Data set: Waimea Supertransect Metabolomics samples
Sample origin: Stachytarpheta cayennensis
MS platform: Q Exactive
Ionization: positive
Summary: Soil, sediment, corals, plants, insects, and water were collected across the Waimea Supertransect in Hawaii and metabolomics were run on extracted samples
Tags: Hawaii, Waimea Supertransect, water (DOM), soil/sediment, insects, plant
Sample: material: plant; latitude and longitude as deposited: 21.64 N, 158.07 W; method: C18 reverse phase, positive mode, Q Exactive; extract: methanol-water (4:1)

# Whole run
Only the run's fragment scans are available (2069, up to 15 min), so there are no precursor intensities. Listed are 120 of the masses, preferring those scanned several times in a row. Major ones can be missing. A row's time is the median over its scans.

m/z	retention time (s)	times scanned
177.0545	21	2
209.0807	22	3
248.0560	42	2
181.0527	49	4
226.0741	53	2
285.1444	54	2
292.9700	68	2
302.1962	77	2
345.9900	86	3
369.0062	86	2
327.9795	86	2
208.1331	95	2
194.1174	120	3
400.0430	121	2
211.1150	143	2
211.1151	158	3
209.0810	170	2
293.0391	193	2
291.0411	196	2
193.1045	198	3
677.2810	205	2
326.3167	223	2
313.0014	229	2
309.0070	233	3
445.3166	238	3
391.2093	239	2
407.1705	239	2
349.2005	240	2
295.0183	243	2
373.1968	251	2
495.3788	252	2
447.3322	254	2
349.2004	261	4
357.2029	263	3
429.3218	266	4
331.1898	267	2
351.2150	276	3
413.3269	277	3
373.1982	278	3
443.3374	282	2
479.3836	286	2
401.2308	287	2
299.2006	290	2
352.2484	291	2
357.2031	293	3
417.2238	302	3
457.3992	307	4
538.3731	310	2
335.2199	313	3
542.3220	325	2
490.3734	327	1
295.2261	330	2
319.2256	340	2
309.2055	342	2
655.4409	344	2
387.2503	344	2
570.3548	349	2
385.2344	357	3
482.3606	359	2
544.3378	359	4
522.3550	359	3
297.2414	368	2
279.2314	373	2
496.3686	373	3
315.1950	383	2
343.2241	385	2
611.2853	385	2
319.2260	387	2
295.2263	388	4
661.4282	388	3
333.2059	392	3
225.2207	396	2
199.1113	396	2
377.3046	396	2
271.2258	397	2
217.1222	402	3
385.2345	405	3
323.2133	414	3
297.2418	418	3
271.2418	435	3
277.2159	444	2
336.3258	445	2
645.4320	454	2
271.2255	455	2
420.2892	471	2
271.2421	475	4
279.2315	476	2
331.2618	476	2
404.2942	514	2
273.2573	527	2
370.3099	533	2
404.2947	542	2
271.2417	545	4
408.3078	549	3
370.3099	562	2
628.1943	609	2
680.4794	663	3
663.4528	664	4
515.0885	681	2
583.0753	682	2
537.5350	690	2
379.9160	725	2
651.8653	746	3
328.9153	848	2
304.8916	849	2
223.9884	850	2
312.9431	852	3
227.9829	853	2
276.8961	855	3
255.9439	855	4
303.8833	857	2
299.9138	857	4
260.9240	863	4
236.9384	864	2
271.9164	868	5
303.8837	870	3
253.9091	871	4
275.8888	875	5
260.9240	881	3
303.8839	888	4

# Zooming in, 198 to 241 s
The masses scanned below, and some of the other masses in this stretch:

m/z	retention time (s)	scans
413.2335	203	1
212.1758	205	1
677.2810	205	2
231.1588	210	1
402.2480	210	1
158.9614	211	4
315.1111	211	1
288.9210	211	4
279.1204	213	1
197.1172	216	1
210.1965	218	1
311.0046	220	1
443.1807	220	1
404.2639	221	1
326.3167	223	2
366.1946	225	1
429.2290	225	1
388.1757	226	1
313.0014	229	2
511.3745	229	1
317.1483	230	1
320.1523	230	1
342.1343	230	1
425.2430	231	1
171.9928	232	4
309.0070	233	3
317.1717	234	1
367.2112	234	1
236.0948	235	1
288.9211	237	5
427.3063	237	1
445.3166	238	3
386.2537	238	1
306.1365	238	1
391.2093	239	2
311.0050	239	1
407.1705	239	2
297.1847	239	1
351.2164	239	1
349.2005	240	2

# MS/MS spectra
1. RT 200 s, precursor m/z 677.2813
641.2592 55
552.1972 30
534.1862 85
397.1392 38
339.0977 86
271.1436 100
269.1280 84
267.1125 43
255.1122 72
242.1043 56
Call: Tentative composition C35H41N4O10+. This ion alone may not settle the call. (p = 0.63).
Peaks: m/z 641.2592 C35H37N4O8+ (loss of 2 H2O); m/z 552.1972 C28H30N3O9+; m/z 534.1862 C28H28N3O8+; m/z 397.1392 C21H21N2O6+; m/z 339.0977 C18H15N2O5+; m/z 271.1436 C16H19N2O2+; m/z 269.1280 C16H17N2O2+; m/z 267.1125 C16H15N2O2+; m/z 255.1122 C15H15N2O2+; m/z 242.1043 C14H14N2O2+•

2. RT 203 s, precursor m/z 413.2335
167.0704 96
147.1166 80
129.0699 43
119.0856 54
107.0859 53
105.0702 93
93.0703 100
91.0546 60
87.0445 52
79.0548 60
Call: By mass alone: 147.1166 C11H15+, 129.0699 C10H9+, 119.0856 C9H11+, 107.0859 C8H11+, 105.0702 C8H9+, 93.0703 C7H9+, 91.0546 C7H7+, 87.0445 C4H7O2+, 79.0548 C6H7+. Formula: undetermined. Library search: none.

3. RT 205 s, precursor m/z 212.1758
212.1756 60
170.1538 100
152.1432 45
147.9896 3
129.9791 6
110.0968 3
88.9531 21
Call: Ion C11H22N3O+, likely [M+H]+ of C11H21N3O; structure open. (p = 0.80).
Peaks: m/z 212.1756 C11H22N3O+ (precursor); m/z 170.1538 C10H20NO+ (loss of CH2N2); m/z 152.1432 C10H18N+ (loss of CH4N2O)

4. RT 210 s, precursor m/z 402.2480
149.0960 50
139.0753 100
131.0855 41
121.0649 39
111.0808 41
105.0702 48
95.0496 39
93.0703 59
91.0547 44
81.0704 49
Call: Ion C20H36NO7+, likely [M+NH4]+ of C20H32O7; structure open. (p = 0.98).
Peaks: m/z 149.0960 C10H13O+; m/z 139.0753 C8H11O2+; m/z 131.0855 C10H11+; m/z 121.0649 C8H9O+; m/z 111.0808 C7H11O+; m/z 105.0702 C8H9+; m/z 95.0496 C6H7O+; m/z 93.0703 C7H9+; m/z 91.0547 C7H7+; m/z 81.0704 C6H9+

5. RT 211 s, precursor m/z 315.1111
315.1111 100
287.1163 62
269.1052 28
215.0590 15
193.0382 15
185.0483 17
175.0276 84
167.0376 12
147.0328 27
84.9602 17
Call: Probably not a sample metabolite as such: calcium adduct ion, CaC13H23O6+. (p = 0.66)

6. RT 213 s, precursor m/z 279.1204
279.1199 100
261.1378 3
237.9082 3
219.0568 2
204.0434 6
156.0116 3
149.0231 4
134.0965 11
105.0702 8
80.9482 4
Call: By mass alone: 134.0965 C9H12N+, 105.0702 C8H9+. Formula: undetermined. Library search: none.

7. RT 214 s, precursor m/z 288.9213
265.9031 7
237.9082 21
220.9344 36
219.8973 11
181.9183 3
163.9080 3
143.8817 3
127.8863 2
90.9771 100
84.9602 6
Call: Reads as inorganic or metal-containing ion. (p = 0.80)

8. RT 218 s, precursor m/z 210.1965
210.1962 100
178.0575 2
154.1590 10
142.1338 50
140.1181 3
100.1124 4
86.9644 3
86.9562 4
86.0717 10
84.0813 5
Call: Tentative composition C12H24N3+. (p = 0.76).
Peaks: m/z 210.1962 C12H24N3+ (precursor); m/z 154.1590 C10H20N+ (loss of C2H4N2); m/z 142.1338 C7H16N3+ (loss of C5H8); m/z 140.1181 C7H14N3+ (loss of C5H10); m/z 100.1124 C6H14N+; m/z 86.0717 C3H8N3+; m/z 84.0813 C5H10N+

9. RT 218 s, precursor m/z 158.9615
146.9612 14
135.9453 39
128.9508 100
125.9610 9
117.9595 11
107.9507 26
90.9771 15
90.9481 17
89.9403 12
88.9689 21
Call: Reads as salt cluster ion. (p = 0.80)

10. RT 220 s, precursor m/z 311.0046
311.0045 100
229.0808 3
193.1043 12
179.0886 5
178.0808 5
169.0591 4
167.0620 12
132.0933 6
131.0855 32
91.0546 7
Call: By mass alone: 91.0546 C7H7+. Formula: undetermined. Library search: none.

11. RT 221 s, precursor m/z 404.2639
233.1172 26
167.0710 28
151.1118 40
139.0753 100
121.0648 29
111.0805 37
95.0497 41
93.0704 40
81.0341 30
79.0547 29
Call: Ion C20H38NO7+, likely [M+NH4]+ of C20H34O7; structure open. (p = 0.93).
Peaks: m/z 167.0710 C9H11O3+; m/z 151.1118 C10H15O+; m/z 139.0753 C8H11O2+; m/z 121.0648 C8H9O+; m/z 111.0805 C7H11O+; m/z 95.0497 C6H7O+; m/z 93.0704 C7H9+; m/z 81.0341 C5H5O+; m/z 79.0547 C6H7+

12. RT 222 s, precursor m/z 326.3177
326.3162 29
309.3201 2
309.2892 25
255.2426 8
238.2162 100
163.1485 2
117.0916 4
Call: Ion C19H40N3O+, likely [M+H]+ of C19H39N3O; structure open. (p = 0.98). Likely class: Carboximidic acids and derivatives.
Peaks: m/z 326.3162 C19H40N3O+ (precursor); m/z 309.2892 C19H37N2O+ (loss of NH3); m/z 255.2426 C15H31N2O+ (loss of C4H9N); m/z 238.2162 C15H28NO+ (loss of C4H12N2)

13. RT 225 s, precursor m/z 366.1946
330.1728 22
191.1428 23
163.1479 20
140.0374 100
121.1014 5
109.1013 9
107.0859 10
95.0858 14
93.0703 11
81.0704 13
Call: By mass alone: 163.1479 C12H19+, 121.1014 C9H13+, 109.1013 C8H13+, 107.0859 C8H11+, 95.0858 C7H11+, 93.0703 C7H9+, 81.0704 C6H9+. Tentative formulas, best first: C16H32NO6S+ 0.23. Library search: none.

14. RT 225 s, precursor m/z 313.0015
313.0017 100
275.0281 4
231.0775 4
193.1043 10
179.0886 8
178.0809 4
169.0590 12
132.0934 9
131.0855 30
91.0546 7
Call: By mass alone: 91.0546 C7H7+. Formula: undetermined. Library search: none.

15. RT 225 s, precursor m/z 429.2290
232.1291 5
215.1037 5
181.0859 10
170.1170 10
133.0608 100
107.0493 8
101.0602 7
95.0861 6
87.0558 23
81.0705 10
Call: By mass alone: 107.0493 C7H7O+, 101.0602 C5H9O2+, 95.0861 C7H11+, 87.0558 C3H7N2O+, 81.0705 C6H9+. Formula: undetermined. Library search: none.

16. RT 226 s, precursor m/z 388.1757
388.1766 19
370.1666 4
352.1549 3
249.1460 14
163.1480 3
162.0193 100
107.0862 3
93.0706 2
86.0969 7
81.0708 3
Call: Tentative formulas, best first: C21H26NO6+ 0.88. If right, neutral C21H25NO6, [M+H]+. Assuming C21H26NO6+: assigned product ions: 370.1666 C21H24NO5+, 86.0969 C5H12N+. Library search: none.

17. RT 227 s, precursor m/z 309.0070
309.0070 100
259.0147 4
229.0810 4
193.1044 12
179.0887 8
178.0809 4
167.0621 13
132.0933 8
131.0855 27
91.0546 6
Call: By mass alone: 91.0546 C7H7+. Formula: undetermined. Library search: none.

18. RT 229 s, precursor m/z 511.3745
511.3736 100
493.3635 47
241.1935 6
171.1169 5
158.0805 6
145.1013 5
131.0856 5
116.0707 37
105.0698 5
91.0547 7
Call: Tentative formulas, best first: C28H51N2O6+ 0.61. If right, neutral C28H50N2O6, [M+H]+. Assuming C28H51N2O6+: assigned ions: 493.3635 C28H49N2O5+, 171.1169 C13H15+, 158.0805 C7H12NO3+, 145.1013 C11H13+, 131.0856 C10H11+, 116.0707 C5H10NO2+, 105.0698 C8H9+, 91.0547 C7H7+. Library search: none.

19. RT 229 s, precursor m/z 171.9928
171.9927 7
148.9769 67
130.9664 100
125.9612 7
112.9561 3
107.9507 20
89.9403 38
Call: Reads as inorganic or metal-containing ion. (p = 0.80)

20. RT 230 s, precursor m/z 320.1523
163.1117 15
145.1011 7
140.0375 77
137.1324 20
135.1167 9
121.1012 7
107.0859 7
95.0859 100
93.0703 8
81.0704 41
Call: The ion is C14H26NO5S+. (p = 0.91).
Peaks: m/z 163.1117 C11H15O+; m/z 145.1011 C11H13+; m/z 140.0375 C3H10NO3S+; m/z 137.1324 C10H17+; m/z 135.1167 C10H15+; m/z 121.1012 C9H13+; m/z 107.0859 C8H11+; m/z 95.0859 C7H11+; m/z 93.0703 C7H9+; m/z 81.0704 C6H9+

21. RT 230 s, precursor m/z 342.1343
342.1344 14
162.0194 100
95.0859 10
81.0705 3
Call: Tentative composition C14H25NNaO5S+. This ion alone may not settle the call. (p = 0.90).
Peaks: m/z 342.1344 C14H25NNaO5S+ (precursor); m/z 95.0859 C7H11+

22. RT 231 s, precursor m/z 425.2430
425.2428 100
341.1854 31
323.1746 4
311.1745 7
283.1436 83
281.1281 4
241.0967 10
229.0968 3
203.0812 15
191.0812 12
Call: Ion C25H33N2O4+, likely [M+H]+ of C25H32N2O4; structure open. (p = 0.95).
Peaks: m/z 425.2428 C25H33N2O4+ (precursor); m/z 341.1854 C20H25N2O3+ (loss of C5H8O); m/z 323.1746 C20H23N2O2+; m/z 311.1745 C19H23N2O2+; m/z 283.1436 C17H19N2O2+; m/z 281.1281 C17H17N2O2+; m/z 241.0967 C14H13N2O2+; m/z 203.0812 C11H11N2O2+; m/z 191.0812 C10H11N2O2+

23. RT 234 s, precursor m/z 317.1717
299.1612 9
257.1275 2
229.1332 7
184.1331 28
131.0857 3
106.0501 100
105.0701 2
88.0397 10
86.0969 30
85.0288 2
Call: Ion C14H25N2O6+, likely [M+H]+ of C14H24N2O6; structure open. (p = 0.87). Likely class: Carboxylic acids and derivatives.
Peaks: m/z 299.1612 C14H23N2O5+ (loss of H2O); m/z 184.1331 C10H18NO2+; m/z 106.0501 C3H8NO3+; m/z 88.0397 C3H6NO2+; m/z 86.0969 C5H12N+

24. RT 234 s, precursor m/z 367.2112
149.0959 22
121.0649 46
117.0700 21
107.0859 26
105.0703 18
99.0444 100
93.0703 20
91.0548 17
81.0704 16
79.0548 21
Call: Ion C20H31O6+, likely [M+H]+ of C20H30O6; structure open. (p = 0.84).
Peaks: m/z 149.0959 C10H13O+; m/z 121.0649 C8H9O+; m/z 117.0700 C9H9+; m/z 107.0859 C8H11+; m/z 105.0703 C8H9+; m/z 99.0444 C5H7O2+; m/z 93.0703 C7H9+; m/z 91.0548 C7H7+; m/z 81.0704 C6H9+; m/z 79.0548 C6H7+

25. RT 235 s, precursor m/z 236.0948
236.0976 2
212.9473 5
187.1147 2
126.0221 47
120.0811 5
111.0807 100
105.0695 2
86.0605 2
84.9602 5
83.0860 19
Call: The ion is C9H18NO4S+. (p = 0.97). Likely class: Fatty Acyls.
Peaks: m/z 236.0976 C9H18NO4S+ (precursor); m/z 126.0221 C2H8NO3S+; m/z 120.0811 C8H10N+; m/z 111.0807 C7H11O+; m/z 83.0860 C6H11+

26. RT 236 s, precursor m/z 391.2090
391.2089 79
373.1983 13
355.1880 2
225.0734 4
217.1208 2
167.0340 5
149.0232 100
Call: Tentative composition C20H32NaO6+. (p = 0.67).
Peaks: m/z 391.2089 C20H32NaO6+ (precursor); m/z 373.1983 C20H30NaO5+ (loss of H2O); m/z 225.0734 C9H14NaO5+; m/z 167.0340 C8H7O4+; m/z 149.0232 C8H5O3+

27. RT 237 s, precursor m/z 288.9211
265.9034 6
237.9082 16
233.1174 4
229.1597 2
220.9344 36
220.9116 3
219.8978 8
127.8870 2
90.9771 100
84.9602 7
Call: Reads as inorganic or metal-containing ion. (p = 0.80)

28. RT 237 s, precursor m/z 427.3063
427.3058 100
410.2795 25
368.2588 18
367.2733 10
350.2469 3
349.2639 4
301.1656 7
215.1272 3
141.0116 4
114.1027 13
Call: Tentative composition C25H39N4O2+. (p = 0.75).
Peaks: m/z 427.3058 C25H39N4O2+ (precursor); m/z 410.2795 C25H36N3O2+ (loss of NH3); m/z 368.2588 C24H34NO2+ (loss of CH5N3); m/z 349.2639 C24H33N2+ (loss of CH6N2O2); m/z 301.1656 C16H21N4O2+; m/z 114.1027 C5H12N3+

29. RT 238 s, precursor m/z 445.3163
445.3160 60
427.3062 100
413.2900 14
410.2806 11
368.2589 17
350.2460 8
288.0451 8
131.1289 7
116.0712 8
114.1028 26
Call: Tentative composition C25H41N4O3+. (p = 0.56).
Peaks: m/z 445.3160 C25H41N4O3+ (precursor); m/z 427.3062 C25H39N4O2+ (loss of H2O); m/z 413.2900 C24H37N4O2+ (loss of CH4O); m/z 410.2806 C25H36N3O2+ (loss of H2O + NH3); m/z 368.2589 C24H34NO2+ (loss of CH7N3O); m/z 131.1289 C5H15N4+; m/z 116.0712 C5H10NO2+; m/z 114.1028 C5H12N3+

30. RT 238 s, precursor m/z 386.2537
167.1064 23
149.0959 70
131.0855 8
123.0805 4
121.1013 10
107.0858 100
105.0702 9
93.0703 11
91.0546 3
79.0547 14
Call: Ion C20H36NO6+, likely [2M+NH4]+ of C10H16O3; structure open. This ion alone may not settle the call. (p = 0.85).
Peaks: m/z 167.1064 C10H15O2+; m/z 149.0959 C10H13O+; m/z 131.0855 C10H11+; m/z 121.1013 C9H13+; m/z 107.0858 C8H11+; m/z 105.0702 C8H9+; m/z 93.0703 C7H9+; m/z 79.0547 C6H7+

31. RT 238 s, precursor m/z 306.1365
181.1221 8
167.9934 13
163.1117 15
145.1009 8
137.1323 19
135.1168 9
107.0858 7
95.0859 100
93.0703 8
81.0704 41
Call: Tentative composition C13H24NO5S+. (p = 0.90).
Peaks: m/z 181.1221 C11H17O2+; m/z 163.1117 C11H15O+; m/z 145.1009 C11H13+; m/z 137.1323 C10H17+; m/z 135.1168 C10H15+; m/z 107.0858 C8H11+; m/z 95.0859 C7H11+; m/z 93.0703 C7H9+; m/z 81.0704 C6H9+

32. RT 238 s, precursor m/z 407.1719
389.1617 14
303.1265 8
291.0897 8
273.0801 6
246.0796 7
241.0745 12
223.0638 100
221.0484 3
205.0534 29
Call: Reads as siloxane background ion. (p = 0.95)

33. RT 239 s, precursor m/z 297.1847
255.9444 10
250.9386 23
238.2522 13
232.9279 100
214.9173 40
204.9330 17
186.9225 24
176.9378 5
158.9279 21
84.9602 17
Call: Tentative composition C20H25O2+. This scan alone may not settle the call. Much of the strong signal is not assigned to this ion.

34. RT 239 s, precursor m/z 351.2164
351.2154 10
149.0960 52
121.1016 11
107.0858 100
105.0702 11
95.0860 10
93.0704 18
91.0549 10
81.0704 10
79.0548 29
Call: The ion is C20H31O5+. (p = 0.90).
Peaks: m/z 351.2154 C20H31O5+ (precursor); m/z 149.0960 C10H13O+; m/z 121.1016 C9H13+; m/z 107.0858 C8H11+; m/z 105.0702 C8H9+; m/z 95.0860 C7H11+; m/z 93.0704 C7H9+; m/z 91.0549 C7H7+; m/z 81.0704 C6H9+; m/z 79.0548 C6H7+

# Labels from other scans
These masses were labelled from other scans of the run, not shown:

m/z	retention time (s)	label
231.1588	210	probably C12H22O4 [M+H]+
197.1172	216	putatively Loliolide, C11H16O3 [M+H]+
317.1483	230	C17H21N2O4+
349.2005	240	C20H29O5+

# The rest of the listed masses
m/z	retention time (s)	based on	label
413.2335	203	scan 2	unassigned
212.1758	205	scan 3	probably C11H21N3O [M+H]+
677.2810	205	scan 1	tentatively C35H41N4O10+
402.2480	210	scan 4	probably C20H32O7 [M+NH4]+
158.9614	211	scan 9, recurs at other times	probably a salt cluster ion (perhaps background, or a peak's tail)
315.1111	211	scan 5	probably a calcium adduct ion
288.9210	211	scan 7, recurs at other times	probably an inorganic or metal-containing ion (perhaps background, or a peak's tail)
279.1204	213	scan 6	unassigned
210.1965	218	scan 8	tentatively C12H24N3+
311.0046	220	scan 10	unassigned
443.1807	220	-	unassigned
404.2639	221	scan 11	probably C20H34O7 [M+NH4]+
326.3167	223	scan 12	probably C19H39N3O [M+H]+
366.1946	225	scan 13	unassigned
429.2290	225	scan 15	unassigned
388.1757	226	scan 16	unassigned
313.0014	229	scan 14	unassigned
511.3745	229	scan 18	unassigned
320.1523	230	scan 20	C14H26NO5S+
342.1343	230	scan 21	tentatively C14H25NNaO5S+
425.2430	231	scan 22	probably C25H32N2O4 [M+H]+
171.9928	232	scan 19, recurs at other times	probably an inorganic or metal-containing ion (perhaps background, or a peak's tail)
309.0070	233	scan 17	unassigned
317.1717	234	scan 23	probably C14H24N2O6 [M+H]+
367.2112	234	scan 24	probably C20H30O6 [M+H]+
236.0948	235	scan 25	C9H18NO4S+
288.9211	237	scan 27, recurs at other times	probably an inorganic or metal-containing ion (perhaps background, or a peak's tail)
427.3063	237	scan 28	tentatively C25H39N4O2+
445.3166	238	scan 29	tentatively C25H41N4O3+
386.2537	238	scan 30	probably C10H16O3 [2M+NH4]+
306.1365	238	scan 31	tentatively C13H24NO5S+
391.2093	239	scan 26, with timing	probably [2M+Na]+ of the molecule that gives 386.2537 (C10H16O3)
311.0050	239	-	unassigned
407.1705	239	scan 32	probably a siloxane background ion
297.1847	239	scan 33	tentatively C20H25O2+ (the spectrum may be mixed)
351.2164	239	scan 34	C20H31O5+

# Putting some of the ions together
- At 238 s, 2 masses probably come from one molecule, C10H16O3: 386.2537 [2M+NH4]+ and 391.2093 [2M+Na]+.